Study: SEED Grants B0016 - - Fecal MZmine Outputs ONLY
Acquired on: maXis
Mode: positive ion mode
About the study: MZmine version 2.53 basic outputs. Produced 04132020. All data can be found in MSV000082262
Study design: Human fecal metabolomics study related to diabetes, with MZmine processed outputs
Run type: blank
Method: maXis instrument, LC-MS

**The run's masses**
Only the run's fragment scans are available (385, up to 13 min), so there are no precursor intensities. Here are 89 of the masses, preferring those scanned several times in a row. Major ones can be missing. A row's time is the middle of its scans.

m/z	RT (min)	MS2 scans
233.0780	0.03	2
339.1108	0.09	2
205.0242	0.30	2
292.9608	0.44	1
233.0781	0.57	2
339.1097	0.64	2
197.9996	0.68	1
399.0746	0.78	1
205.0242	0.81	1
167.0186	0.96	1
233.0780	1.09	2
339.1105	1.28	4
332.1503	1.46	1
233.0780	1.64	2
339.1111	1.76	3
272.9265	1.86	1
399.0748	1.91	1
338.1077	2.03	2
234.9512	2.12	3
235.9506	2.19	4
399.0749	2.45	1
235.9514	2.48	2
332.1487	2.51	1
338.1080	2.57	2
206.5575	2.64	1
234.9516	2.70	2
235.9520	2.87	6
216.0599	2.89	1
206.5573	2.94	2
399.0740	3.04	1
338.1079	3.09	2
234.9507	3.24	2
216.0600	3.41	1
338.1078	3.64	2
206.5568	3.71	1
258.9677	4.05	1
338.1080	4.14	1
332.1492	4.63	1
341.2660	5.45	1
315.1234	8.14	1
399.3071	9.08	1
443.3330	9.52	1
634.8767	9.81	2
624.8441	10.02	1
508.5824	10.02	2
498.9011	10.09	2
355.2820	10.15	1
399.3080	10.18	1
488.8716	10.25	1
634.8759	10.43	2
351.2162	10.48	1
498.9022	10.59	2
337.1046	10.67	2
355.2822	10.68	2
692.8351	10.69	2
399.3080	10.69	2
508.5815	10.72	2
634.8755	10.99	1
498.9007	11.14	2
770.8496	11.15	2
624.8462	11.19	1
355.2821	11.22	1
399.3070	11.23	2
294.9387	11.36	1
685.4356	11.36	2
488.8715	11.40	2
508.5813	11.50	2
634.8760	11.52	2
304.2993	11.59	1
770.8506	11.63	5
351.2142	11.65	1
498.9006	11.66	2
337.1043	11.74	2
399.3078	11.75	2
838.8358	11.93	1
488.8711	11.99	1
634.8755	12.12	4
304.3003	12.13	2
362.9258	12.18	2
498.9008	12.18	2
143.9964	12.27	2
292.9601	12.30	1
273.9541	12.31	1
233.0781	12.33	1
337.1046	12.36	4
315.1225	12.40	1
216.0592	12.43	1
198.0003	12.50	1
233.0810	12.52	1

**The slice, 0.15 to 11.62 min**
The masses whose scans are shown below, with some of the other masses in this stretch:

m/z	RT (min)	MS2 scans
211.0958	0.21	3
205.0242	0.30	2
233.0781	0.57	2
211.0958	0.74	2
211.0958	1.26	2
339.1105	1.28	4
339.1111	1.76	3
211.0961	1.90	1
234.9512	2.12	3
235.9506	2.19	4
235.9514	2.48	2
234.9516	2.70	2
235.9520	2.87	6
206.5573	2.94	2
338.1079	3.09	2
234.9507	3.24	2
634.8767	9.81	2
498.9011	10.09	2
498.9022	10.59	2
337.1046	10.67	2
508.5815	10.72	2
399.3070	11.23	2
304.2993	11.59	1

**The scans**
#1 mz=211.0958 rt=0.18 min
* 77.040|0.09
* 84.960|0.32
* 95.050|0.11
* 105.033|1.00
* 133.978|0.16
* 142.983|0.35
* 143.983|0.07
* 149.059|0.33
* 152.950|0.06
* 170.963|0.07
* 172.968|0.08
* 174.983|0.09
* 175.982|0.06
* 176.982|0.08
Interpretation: C11H15O4+; most likely C11H14O4 as [M+H]+. No structure assigned.
Chance of each structure for C11H14O4 [M+H]+:
- 2-(2-Hydroxyethoxy)ethyl benzoate, O=C(OCCOCCO)c1ccccc1 (0.61)
- something else (0.39)

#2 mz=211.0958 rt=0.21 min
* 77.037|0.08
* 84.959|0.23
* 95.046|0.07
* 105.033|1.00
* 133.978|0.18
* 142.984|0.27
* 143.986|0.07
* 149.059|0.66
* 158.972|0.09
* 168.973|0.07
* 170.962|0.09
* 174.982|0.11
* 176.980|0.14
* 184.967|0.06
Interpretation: C11H15O4+; most likely C11H14O4 as [M+H]+. No structure assigned. Class: Benzene and substituted derivatives.
Chance of each structure for C11H14O4 [M+H]+:
- 2-(2-Hydroxyethoxy)ethyl benzoate, O=C(OCCOCCO)c1ccccc1 (0.61)
- something else (0.39)

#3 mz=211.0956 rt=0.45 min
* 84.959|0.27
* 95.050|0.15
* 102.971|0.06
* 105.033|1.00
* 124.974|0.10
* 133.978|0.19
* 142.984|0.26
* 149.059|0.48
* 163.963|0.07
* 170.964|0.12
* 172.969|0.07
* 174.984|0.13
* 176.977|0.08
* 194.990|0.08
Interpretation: C11H15O4+; most likely C11H14O4 as [M+H]+. No structure assigned. Class: Benzene and substituted derivatives.
Chance of each structure for C11H14O4 [M+H]+:
- 2-(2-Hydroxyethoxy)ethyl benzoate, O=C(OCCOCCO)c1ccccc1 (0.61)
- something else (0.39)

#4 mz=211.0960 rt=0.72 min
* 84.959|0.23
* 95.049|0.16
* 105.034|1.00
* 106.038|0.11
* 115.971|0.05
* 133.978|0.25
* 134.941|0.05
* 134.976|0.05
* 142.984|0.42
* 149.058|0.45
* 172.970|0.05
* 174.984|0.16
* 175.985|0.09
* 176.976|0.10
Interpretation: C11H15O4+; most likely C11H14O4 as [M+H]+. No structure assigned. Class: Benzene and substituted derivatives.
Chance of each structure for C11H14O4 [M+H]+:
- 2-(2-Hydroxyethoxy)ethyl benzoate, O=C(OCCOCCO)c1ccccc1 (0.61)
- something else (0.39)

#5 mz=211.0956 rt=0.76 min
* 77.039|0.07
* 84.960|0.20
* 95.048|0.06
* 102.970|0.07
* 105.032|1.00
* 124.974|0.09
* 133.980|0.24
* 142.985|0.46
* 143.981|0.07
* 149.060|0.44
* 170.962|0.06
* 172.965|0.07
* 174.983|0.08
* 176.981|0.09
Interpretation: C11H15O4+; most likely C11H14O4 as [M+H]+. No structure assigned. Class: Benzene and substituted derivatives.
Chance of each structure for C11H14O4 [M+H]+:
- 2-(2-Hydroxyethoxy)ethyl benzoate, O=C(OCCOCCO)c1ccccc1 (0.61)
- something else (0.39)

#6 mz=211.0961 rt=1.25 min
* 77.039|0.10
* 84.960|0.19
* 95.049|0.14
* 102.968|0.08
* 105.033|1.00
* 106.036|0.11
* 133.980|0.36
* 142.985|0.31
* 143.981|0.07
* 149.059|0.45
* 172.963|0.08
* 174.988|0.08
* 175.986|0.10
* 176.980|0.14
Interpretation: C11H15O4+; most likely C11H14O4 as [M+H]+. No structure assigned. Class: Benzene and substituted derivatives.
Chance of each structure for C11H14O4 [M+H]+:
- 2-(2-Hydroxyethoxy)ethyl benzoate, O=C(OCCOCCO)c1ccccc1 (0.61)
- something else (0.39)

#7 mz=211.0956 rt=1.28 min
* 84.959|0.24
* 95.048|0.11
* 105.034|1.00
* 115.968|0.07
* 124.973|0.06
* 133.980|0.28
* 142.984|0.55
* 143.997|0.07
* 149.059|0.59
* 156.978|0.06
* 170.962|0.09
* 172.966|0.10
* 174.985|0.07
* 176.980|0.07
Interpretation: C11H15O4+; most likely C11H14O4 as [M+H]+. No structure assigned. Class: Benzene and substituted derivatives.
Chance of each structure for C11H14O4 [M+H]+:
- 2-(2-Hydroxyethoxy)ethyl benzoate, O=C(OCCOCCO)c1ccccc1 (0.61)
- something else (0.39)

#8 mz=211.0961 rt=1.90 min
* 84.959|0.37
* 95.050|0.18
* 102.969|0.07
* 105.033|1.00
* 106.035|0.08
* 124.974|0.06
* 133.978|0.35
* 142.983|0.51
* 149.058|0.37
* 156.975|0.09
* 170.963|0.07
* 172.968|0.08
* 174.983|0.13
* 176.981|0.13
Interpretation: C11H15O4+; most likely C11H14O4 as [M+H]+. No structure assigned. Class: Benzene and substituted derivatives.
Chance of each structure for C11H14O4 [M+H]+:
- 2-(2-Hydroxyethoxy)ethyl benzoate, O=C(OCCOCCO)c1ccccc1 (0.61)
- something else (0.39)

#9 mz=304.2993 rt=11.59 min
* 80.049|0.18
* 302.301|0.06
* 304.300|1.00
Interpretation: Cetylpyridinium, CCCCCCCCCCCCCCCC[n+]1ccccc1 or a close isomer (C21H38N, [M]+).

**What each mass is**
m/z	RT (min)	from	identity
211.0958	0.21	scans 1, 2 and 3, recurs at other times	probably C11H14O4 [M+H]+ (perhaps background, or a peak's tail)
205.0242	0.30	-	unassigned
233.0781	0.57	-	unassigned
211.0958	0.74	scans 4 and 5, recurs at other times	probably C11H14O4 [M+H]+ (perhaps background, or a peak's tail)
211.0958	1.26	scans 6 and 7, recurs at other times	probably C11H14O4 [M+H]+ (perhaps background, or a peak's tail)
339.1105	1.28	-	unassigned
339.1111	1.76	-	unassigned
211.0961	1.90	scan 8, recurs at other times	probably C11H14O4 [M+H]+ (perhaps background, or a peak's tail)
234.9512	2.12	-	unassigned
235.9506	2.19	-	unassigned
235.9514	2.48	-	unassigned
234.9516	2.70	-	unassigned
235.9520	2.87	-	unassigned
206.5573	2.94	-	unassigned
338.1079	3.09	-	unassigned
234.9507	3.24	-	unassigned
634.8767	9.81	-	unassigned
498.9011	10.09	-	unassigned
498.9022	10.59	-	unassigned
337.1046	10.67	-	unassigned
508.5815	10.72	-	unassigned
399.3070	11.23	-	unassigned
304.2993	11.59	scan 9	Cetylpyridinium or an isomer, C21H38N [M]+, usually a lab contaminant